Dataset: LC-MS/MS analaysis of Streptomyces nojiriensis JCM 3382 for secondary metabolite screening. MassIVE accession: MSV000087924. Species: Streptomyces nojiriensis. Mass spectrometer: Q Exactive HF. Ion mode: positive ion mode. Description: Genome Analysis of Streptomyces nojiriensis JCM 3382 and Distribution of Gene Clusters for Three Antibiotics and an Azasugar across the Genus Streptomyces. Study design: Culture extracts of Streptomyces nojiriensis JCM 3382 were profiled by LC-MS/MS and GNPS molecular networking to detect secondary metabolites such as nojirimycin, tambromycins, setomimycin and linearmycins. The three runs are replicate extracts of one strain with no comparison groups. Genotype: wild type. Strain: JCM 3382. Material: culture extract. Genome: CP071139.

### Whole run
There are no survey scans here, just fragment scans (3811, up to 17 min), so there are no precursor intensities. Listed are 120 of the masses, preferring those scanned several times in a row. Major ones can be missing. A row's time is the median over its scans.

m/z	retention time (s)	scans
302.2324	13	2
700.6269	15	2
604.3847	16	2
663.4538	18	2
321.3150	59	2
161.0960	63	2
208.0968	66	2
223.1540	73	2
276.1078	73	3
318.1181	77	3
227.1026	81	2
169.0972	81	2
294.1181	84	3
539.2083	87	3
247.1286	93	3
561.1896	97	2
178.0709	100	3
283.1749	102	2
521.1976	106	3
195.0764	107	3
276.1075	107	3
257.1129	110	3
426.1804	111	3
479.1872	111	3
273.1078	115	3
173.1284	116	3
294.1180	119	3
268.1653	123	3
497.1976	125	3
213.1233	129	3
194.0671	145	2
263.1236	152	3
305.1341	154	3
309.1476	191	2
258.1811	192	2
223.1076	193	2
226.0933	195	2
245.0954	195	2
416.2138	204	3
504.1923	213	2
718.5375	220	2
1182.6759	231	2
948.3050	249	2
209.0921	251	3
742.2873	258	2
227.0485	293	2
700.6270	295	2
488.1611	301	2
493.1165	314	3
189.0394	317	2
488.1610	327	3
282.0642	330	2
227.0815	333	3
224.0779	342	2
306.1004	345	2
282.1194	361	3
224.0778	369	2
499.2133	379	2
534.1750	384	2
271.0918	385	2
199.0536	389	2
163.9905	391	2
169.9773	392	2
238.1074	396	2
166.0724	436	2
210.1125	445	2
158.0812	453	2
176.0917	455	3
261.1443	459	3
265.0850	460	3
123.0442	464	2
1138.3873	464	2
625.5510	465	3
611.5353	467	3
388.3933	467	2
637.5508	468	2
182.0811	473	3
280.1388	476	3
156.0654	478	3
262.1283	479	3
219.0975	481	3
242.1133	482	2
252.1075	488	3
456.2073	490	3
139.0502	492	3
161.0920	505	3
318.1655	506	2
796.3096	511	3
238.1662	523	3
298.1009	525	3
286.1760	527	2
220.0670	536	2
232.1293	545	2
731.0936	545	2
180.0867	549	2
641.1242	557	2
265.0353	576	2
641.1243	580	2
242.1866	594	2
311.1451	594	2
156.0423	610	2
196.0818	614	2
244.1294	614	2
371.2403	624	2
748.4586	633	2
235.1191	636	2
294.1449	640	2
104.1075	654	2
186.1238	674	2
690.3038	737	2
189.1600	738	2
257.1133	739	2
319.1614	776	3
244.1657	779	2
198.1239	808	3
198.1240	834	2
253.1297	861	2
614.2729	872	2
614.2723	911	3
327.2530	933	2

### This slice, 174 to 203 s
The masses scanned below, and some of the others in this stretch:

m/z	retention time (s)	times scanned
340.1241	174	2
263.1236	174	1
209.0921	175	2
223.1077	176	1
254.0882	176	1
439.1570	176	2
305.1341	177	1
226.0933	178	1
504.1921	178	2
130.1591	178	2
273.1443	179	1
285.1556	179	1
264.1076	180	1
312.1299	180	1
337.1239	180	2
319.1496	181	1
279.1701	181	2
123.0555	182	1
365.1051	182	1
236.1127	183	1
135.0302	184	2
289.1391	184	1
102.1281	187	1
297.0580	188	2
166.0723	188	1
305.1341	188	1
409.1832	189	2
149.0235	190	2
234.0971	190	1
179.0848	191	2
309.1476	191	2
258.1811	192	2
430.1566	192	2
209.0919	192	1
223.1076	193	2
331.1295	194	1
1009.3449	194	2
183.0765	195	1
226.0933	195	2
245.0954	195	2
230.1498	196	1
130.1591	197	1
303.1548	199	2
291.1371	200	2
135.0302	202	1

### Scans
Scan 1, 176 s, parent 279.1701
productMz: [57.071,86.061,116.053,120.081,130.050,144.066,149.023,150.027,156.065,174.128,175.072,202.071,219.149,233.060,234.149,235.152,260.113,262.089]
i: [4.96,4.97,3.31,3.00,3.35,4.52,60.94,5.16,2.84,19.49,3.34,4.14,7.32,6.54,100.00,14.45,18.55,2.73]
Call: Tentative composition C15H23N2O3+.
Fragment ions: 234.149 C14H20NO2+ (CH3NO lost); 219.149 C13H19N2O+ (C2H4O2 lost); 174.128 C12H16N+; 149.023 C8H5O3+; 144.066 C6H10NO3+; 86.061 C4H8NO+; 57.071 C4H9+

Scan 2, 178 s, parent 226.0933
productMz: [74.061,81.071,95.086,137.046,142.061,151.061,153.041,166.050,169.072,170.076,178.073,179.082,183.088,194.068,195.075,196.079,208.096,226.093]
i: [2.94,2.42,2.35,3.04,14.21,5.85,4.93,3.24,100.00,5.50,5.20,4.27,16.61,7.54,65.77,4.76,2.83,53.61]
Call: Ion C8H12N5O3+, likely [M+H]+ of C8H11N5O3; structure open.
Fragment ions: 226.093 precursor; 195.075 C7H9N5O2+•; 194.068 C7H8N5O2+ (CH4O lost); 183.088 C7H11N4O2+ (HNCO lost); 178.073 C7H8N5O+ (CH4O2 lost); 169.072 C6H9N4O2+ (C2H3NO lost); 153.041 C5H5N4O2+ (C3H7NO lost); 142.061 C5H8N3O2+ (C3H4N2O lost)

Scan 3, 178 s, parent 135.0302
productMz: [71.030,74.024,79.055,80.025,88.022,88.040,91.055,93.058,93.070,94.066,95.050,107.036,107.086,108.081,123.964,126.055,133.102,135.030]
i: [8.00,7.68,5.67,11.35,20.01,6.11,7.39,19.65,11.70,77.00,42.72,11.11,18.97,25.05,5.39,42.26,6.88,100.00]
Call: Losses from the precursor: CO to 107.036. Small ions: 107.036 C4H3N4+, 74.024 C2H4NO2+.

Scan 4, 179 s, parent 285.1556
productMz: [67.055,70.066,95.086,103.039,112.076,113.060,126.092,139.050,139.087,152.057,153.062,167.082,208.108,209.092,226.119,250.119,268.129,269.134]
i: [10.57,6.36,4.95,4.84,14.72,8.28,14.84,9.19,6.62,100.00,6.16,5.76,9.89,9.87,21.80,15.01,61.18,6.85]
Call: Composition C12H21N4O4+; not identified further.
Fragment ions: 268.129 C12H18N3O4+ (NH3 lost); 250.119 C12H16N3O3+ (H2O + NH3 lost); 226.119 C10H16N3O3+ (C2H5NO lost); 209.092 C10H13N2O3+ (C2H8N2O lost); 208.108 C10H14N3O2+ (C2H7NO2 lost); 167.082 C8H11N2O2+; 139.087 C7H11N2O+; 139.050 C6H7N2O2+; 126.092 C7H12NO+; 113.060 C6H9O2+; 112.076 C6H10NO+; 103.039 C4H7O3+; 95.086 C7H11+; 70.066 C4H8N+; 67.055 C5H7+

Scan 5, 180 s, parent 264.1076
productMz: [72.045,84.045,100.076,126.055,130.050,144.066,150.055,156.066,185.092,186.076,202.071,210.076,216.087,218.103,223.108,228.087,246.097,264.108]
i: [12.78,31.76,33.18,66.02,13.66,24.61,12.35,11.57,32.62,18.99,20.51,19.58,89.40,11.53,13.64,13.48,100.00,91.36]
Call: Composition C10H18NO7+; not identified further.
Fragment ions: 264.108 precursor; 246.097 C10H16NO6+ (H2O lost); 228.087 C10H14NO5+ (2 H2O lost); 218.103 C9H16NO5+ (CH2O2 lost); 216.087 C9H14NO5+ (CH4O2 lost); 210.076 C10H12NO4+ (3 H2O lost); 202.071 C8H12NO5+ (C2H6O2 lost); 186.076 C8H12NO4+ (C2H6O3 lost); 156.066 C7H10NO3+; 150.055 C8H8NO2+; 144.066 C6H10NO3+; 130.050 C5H8NO3+; 126.055 C6H8NO2+; 100.076 C5H10NO+; 84.045 C4H6NO+; 72.045 C3H6NO+

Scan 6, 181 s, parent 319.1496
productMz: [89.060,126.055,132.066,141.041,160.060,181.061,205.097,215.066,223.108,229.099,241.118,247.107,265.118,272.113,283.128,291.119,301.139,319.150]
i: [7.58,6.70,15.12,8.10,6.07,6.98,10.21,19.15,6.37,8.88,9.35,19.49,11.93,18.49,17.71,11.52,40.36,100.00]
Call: Tentative composition C13H23N2O7+.
Fragment ions: 319.150 precursor; 272.113 C12H18NO6+ (CH5NO lost); 265.118 C13H17N2O4+ (3 H2O lost); 241.118 C11H17N2O4+ (C2H6O3 lost); 223.108 C11H15N2O3+; 215.066 C8H11N2O5+; 205.097 C11H13N2O2+; 160.060 C6H10NO4+; 132.066 C5H10NO3+; 126.055 C6H8NO2+; 89.060 C4H9O2+

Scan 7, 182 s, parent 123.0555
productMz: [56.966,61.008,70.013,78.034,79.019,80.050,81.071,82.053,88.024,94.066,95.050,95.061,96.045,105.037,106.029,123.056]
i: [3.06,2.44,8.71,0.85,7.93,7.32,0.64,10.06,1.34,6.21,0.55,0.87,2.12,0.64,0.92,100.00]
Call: Tentative composition C6H7N2O+.
Fragment ions: 123.056 precursor; 106.029 C6H4NO+ (NH3 lost); 96.045 C5H6NO+ (HCN lost); 95.061 C5H7N2+ (CO lost); 80.050 C5H6N+ (HNCO lost); 79.019 C5H3O+ (CH4N2 lost); 78.034 C5H4N+ (CH3NO lost)
Ranked candidates for C6H6N2O [M+H]+: Isonicotinamide, NC(=O)c1ccncc1 (18%); other (82%)

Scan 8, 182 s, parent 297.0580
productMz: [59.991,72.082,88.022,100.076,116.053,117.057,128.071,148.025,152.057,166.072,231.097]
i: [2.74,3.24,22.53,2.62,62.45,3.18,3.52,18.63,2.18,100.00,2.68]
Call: Composition C13H11FN4NaS+; not identified further. Much of the strong signal is not assigned to this ion.

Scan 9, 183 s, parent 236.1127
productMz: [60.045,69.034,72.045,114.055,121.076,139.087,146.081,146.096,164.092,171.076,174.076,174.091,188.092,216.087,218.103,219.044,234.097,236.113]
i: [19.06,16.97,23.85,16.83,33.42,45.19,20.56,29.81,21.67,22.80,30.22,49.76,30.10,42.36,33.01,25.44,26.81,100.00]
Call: Tentative composition C9H18NO6+.
Fragment ions: 236.113 precursor; 218.103 C9H16NO5+ (H2O lost); 188.092 C8H14NO4+ (CH4O2 lost); 174.076 C7H12NO4+ (C2H6O2 lost); 164.092 C6H14NO4+ (C3H4O2 lost); 146.081 C6H12NO3+ (C3H6O3 lost); 114.055 C5H8NO2+; 72.045 C3H6NO+; 69.034 C4H5O+; 60.045 C2H6NO+

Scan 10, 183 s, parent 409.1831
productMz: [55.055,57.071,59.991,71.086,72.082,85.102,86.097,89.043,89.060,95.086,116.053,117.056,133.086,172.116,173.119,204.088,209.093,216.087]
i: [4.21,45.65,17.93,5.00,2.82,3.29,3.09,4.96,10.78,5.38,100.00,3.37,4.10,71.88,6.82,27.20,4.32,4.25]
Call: Small ions: 95.086 C7H11+, 89.060 C4H9O2+.

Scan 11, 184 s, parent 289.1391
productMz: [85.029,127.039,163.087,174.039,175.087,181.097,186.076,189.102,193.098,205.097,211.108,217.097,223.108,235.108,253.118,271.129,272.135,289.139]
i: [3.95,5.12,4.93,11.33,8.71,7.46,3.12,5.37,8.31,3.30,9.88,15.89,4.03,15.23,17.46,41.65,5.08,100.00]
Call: Ion C12H21N2O6+, likely [M+H]+ of C12H20N2O6; structure open. Class: Diazines.
Fragment ions: 289.139 precursor; 253.118 C12H17N2O4+ (2 H2O lost); 235.108 C12H15N2O3+ (3 H2O lost); 223.108 C11H15N2O3+; 217.097 C12H13N2O2+; 211.108 C10H15N2O3+ (C2H6O3 lost); 205.097 C11H13N2O2+; 193.098 C10H13N2O2+; 189.102 C11H13N2O+; 186.076 C8H12NO4+; 181.097 C9H13N2O2+; 175.087 C10H11N2O+; 163.087 C9H11N2O+; 127.039 C6H7O3+; 85.029 C4H5O2+
Ranked candidates for C12H20N2O6 [M+H]+: 4-[6-(2,3,4-trihydroxybutyl)pyrazin-2-yl]butane-1,2,3-triol, OCC(O)C(O)Cc1cncc(CC(O)C(O)CO)n1 (13%); 1-[5-(3,4-dihydroxybutyl)pyrazin-2-yl]butane-1,2,3,4-tetrol, OCC(O)CCc1cnc(C(O)C(O)C(O)CO)cn1 (9%); 4-[5-(2,3,4-trihydroxybutyl)pyrazin-2-yl]butane-1,2,3-triol, OCC(O)C(O)Cc1cnc(CC(O)C(O)CO)cn1 (in silico) (6%); 1-[5-(4,4-dihydroxybutyl)pyrazin-2-yl]butane-1,2,3,4-tetrol, OCC(O)C(O)C(O)c1cnc(CCCC(O)O)cn1 (3%); other (69%)

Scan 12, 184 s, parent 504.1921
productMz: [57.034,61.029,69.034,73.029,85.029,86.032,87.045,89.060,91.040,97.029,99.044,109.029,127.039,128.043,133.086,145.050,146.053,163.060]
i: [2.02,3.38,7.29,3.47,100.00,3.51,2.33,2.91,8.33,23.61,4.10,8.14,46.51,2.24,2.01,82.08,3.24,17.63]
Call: Ion C18H34NO15+, likely [M+NH4]+ of C18H30O15; structure open. Class: Organooxygen compounds.
Fragment ions: 163.060 C6H11O5+; 145.050 C6H9O4+; 127.039 C6H7O3+; 109.029 C6H5O2+; 99.044 C5H7O2+; 97.029 C5H5O2+; 91.040 C3H7O3+; 85.029 C4H5O2+; 69.034 C4H5O+

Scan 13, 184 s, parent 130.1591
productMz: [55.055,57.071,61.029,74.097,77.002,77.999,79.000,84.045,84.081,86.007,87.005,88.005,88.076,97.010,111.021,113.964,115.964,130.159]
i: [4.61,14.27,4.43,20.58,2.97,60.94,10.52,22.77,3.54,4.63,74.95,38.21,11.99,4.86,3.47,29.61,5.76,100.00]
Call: Tentative composition C8H20N+. A better scan would help confirm this. Much of the strong signal is not assigned to this ion.

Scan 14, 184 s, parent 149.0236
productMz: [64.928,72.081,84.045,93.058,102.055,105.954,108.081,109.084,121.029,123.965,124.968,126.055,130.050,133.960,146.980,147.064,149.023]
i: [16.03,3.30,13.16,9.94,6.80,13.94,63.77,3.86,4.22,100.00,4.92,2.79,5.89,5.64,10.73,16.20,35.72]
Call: Tentative composition C8H5O3+. This spectrum alone may not be enough to confirm it. Much of the strong signal is not assigned to this ion.

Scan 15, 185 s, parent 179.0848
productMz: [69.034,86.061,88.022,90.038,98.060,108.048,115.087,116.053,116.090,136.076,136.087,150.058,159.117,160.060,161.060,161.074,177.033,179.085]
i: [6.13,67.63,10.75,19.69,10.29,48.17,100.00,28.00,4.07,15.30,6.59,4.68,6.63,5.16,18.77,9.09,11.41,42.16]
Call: Ion C6H15N2O2S+, likely [M+H]+ of C6H14N2O2S; structure open.
Fragment ions: 179.085 precursor; 161.074 C6H13N2OS+ (H2O lost); 150.058 C5H12NO2S+ (CH3N lost); 116.053 C5H10NS+ (CH5NO2 lost); 115.087 C5H11N2O+ (CH4OS lost); 108.048 C3H10NOS+ (C3H5NO lost); 98.060 C5H8NO+; 90.038 C3H8NS+ (C3H7NO2 lost); 88.022 C3H6NS+ (C3H9NO2 lost); 86.061 C4H8NO+ (C2H7NOS lost); 69.034 C4H5O+
Ranked candidates for C6H14N2O2S [M+H]+: 3-amino-N-(2-methylsulfinylethyl)propanamide, C[S+]([O-])CCNC(=O)CCN (in silico) (19%); other (81%)

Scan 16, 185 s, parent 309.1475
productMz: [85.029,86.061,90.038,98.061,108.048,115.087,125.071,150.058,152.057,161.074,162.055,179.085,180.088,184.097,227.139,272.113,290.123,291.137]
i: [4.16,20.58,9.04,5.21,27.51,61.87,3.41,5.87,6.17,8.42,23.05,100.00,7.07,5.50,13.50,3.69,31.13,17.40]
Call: Ion C12H25N2O5S+, likely [M+H]+ of C12H24N2O5S; structure open. Class: Carboxylic acids and derivatives.
Fragment ions: 227.139 C11H19N2O3+; 184.097 C9H14NO3+; 179.085 C6H15N2O2S+; 162.055 C9H8NO2+; 161.074 C6H13N2OS+; 152.057 C4H10NO5+; 150.058 C5H12NO2S+; 115.087 C5H11N2O+; 108.048 C3H10NOS+; 98.061 C5H8NO+; 90.038 C3H8NS+; 86.061 C4H8NO+; 85.029 C4H5O2+

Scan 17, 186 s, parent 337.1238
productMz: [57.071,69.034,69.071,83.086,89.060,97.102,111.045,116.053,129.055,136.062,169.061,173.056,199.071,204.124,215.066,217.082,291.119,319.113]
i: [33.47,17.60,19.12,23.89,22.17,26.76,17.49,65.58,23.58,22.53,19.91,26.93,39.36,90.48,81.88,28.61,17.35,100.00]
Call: Losses from the precursor: H2O to 319.113, CH2O2 to 291.119. Small ions: 173.056 C6H9N2O4+, 169.061 C7H9N2O3+, 129.055 C6H9O3+, 111.045 C6H7O2+, 97.102 C7H13+, 89.060 C4H9O2+, 83.086 C6H11+. Commonly read as 89.060 (polyethylene glycol unit), though other structures fit.

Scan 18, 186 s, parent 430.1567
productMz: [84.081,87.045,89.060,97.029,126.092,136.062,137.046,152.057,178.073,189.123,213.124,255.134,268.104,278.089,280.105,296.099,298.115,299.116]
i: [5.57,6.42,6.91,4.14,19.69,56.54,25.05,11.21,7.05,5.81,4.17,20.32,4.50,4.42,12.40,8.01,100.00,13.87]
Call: Tentative composition C16H24N5O9+.
Fragment ions: 298.115 C10H20NO9+; 296.099 C10H18NO9+; 280.105 C11H14N5O4+; 278.089 C11H12N5O4+; 255.134 C10H17N5O3+•; 213.124 C10H17N2O3+; 189.123 C8H17N2O3+; 178.073 C7H8N5O+; 126.092 C7H12NO+; 97.029 C5H5O2+; 89.060 C4H9O2+; 87.045 C4H7O2+; 84.081 C5H10N+

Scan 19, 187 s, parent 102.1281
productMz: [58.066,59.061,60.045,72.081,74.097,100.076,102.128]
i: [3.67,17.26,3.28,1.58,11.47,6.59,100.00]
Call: Ion C6H16N+, likely [M+H]+ of C6H15N; structure open.

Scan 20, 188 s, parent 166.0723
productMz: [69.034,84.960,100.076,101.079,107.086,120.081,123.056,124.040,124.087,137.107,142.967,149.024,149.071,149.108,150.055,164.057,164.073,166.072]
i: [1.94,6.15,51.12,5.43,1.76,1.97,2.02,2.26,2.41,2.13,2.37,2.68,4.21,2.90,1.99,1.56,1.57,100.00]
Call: Tentative composition C6H8N5O+. This spectrum alone may not be enough to confirm it.

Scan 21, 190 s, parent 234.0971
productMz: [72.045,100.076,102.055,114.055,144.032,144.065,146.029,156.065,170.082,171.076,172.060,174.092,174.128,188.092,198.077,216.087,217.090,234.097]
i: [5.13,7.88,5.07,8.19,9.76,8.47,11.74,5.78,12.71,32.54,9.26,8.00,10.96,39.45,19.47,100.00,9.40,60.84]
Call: Ion C9H16NO6+, likely [M+H]+ of C9H15NO6; structure open. Class: Carboxylic acids and derivatives.
Fragment ions: 234.097 precursor; 216.087 C9H14NO5+ (H2O lost); 198.077 C9H12NO4+ (2 H2O lost); 188.092 C8H14NO4+ (CH2O2 lost); 172.060 C7H10NO4+ (C2H6O2 lost); 170.082 C8H12NO3+ (CH2O2 + H2O lost); 156.065 C7H10NO3+ (C2H6O3 lost); 144.065 C6H10NO3+ (C3H6O3 lost); 114.055 C5H8NO2+; 102.055 C4H8NO2+; 100.076 C5H10NO+; 72.045 C3H6NO+

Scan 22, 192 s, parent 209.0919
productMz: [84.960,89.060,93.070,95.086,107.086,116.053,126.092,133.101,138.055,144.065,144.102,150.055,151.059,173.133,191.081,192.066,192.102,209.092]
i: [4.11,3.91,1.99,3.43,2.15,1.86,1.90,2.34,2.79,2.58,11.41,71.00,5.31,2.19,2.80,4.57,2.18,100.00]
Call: Composition C10H13N2O3+; not identified further.
Fragment ions: 209.092 precursor; 192.066 C10H10NO3+ (NH3 lost); 150.055 C8H8NO2+ (C2H5NO lost); 95.086 C7H11+; 89.060 C4H9O2+

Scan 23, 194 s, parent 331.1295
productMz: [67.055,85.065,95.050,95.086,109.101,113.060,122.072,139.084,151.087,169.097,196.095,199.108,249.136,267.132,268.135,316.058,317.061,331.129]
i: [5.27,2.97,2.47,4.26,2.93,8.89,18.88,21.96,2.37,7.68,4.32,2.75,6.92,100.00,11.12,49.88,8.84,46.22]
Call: Appears at about the same time as scan 16, and the two masses fit one molecule, C12H24N2O5S, as [M+H]+ there and [M+Na]+ here. The ion is then C12H24N2NaO5S+.
Fragment ions: 331.129 precursor; 267.132 C11H20N2NaO4+ (CH4OS lost); 196.095 C8H15NNaO3+; 169.097 C8H13N2O2+; 139.084 C5H12N2NaO+; 113.060 C6H9O2+; 95.086 C7H11+; 67.055 C5H7+

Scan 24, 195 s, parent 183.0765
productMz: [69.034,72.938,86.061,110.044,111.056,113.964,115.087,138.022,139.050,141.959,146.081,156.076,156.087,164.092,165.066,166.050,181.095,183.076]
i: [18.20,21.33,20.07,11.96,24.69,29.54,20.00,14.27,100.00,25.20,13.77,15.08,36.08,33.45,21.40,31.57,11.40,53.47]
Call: Ion C8H11N2O3+, likely [M+H]+ of C8H10N2O3; structure open.
Fragment ions: 183.076 precursor; 166.050 C8H8NO3+ (NH3 lost); 165.066 C8H9N2O2+ (H2O lost); 139.050 C6H7N2O2+ (C2H4O lost); 111.056 C5H7N2O+ (C3H4O2 lost); 86.061 C4H8NO+ (C4H3NO2 lost); 69.034 C4H5O+

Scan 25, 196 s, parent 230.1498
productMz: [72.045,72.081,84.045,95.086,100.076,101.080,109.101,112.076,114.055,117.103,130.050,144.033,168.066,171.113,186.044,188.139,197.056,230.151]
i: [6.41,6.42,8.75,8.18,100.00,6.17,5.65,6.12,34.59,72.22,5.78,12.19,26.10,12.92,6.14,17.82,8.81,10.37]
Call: Ion C10H20N3O3+, likely [M+H]+ of C10H19N3O3; structure open. Class: Carboxylic acids and derivatives.
Fragment ions: 230.151 precursor; 188.139 C8H18N3O2+ (C2H2O lost); 171.113 C8H15N2O2+ (C2H5NO lost); 130.050 C5H8NO3+; 117.103 C5H13N2O+; 114.055 C5H8NO2+; 112.076 C6H10NO+; 109.101 C8H13+; 100.076 C5H10NO+; 95.086 C7H11+; 84.045 C4H6NO+; 72.081 C4H10N+; 72.045 C3H6NO+

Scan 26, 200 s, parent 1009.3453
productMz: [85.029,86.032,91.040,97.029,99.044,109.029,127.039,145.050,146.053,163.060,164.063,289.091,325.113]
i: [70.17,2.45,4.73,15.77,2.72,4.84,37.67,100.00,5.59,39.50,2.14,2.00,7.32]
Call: Small ions: 127.039 C6H7O3+, 97.029 C5H5O2+, 85.029 C4H5O2+.

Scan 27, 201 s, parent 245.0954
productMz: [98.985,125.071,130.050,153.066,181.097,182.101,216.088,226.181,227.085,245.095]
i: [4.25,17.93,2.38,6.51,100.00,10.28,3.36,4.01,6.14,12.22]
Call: Tentatively Cyclo(L-Pro-OMet), C[S+]([O-])CCC1NC(=O)C2CCCN2C1=O or a related isomer (C10H16N2O3S, [M+H]+). Class: Carboxylic acids and derivatives.
Fragment ions: 245.095 precursor; 227.085 C10H15N2O2S+ (H2O lost); 181.097 C9H13N2O2+ (CH4OS lost); 153.066 C7H9N2O2+ (C3H8OS lost); 125.071 C6H9N2O+

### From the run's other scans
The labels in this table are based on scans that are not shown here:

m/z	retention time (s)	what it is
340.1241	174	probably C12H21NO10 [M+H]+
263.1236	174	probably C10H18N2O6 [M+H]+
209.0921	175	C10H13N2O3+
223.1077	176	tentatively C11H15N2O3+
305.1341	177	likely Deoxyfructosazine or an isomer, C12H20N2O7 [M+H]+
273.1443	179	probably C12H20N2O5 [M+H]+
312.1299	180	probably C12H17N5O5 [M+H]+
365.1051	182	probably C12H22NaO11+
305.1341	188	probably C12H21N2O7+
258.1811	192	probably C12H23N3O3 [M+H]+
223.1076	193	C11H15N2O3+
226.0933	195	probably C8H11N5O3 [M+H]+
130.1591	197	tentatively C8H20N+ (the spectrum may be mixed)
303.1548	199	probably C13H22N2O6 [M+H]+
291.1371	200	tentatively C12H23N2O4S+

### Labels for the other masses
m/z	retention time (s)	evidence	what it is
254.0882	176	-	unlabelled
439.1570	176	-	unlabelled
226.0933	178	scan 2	probably C8H11N5O3 [M+H]+
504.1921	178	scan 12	probably C18H30O15 [M+NH4]+
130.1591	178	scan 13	tentatively C8H20N+ (the spectrum may be mixed)
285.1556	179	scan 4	C12H21N4O4+
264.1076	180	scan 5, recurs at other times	C10H18NO7+ (perhaps background, or a peak's tail)
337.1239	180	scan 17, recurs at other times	unlabelled (perhaps background, or a peak's tail)
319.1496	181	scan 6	tentatively C13H23N2O7+
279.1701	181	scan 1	tentatively C15H23N2O3+
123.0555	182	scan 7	tentatively C6H7N2O+
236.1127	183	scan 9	tentatively C9H18NO6+
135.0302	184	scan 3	unlabelled
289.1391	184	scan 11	probably C12H20N2O6 [M+H]+
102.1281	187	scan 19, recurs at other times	probably C6H15N [M+H]+ (perhaps background, or a peak's tail)
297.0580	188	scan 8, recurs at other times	probably C13H11FN4NaS+ (the spectrum may be mixed) (perhaps background, or a peak's tail)
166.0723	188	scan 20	tentatively C6H8N5O+
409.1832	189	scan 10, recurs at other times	unlabelled (perhaps background, or a peak's tail)
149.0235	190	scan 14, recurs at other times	tentatively C8H5O3+ (the spectrum may be mixed) (perhaps background, or a peak's tail)
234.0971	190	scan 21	probably C9H15NO6 [M+H]+
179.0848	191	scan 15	probably C6H14N2O2S [M+H]+
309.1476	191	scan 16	probably C12H24N2O5S [M+H]+
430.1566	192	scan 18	tentatively C16H24N5O9+
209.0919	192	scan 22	C10H13N2O3+
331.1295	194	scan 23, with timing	probably [M+Na]+ of the molecule that gives 309.1476 (C12H24N2O5S)
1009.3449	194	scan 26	unlabelled
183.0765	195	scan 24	probably C8H10N2O3 [M+H]+
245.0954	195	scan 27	tentatively Cyclo(L-Pro-OMet) or an isomer, C10H16N2O3S [M+H]+
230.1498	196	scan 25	probably C10H19N3O3 [M+H]+
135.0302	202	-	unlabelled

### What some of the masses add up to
- At 191 s, 2 masses probably come from one molecule, C12H24N2O5S: 309.1476 [M+H]+ and 331.1295 [M+Na]+.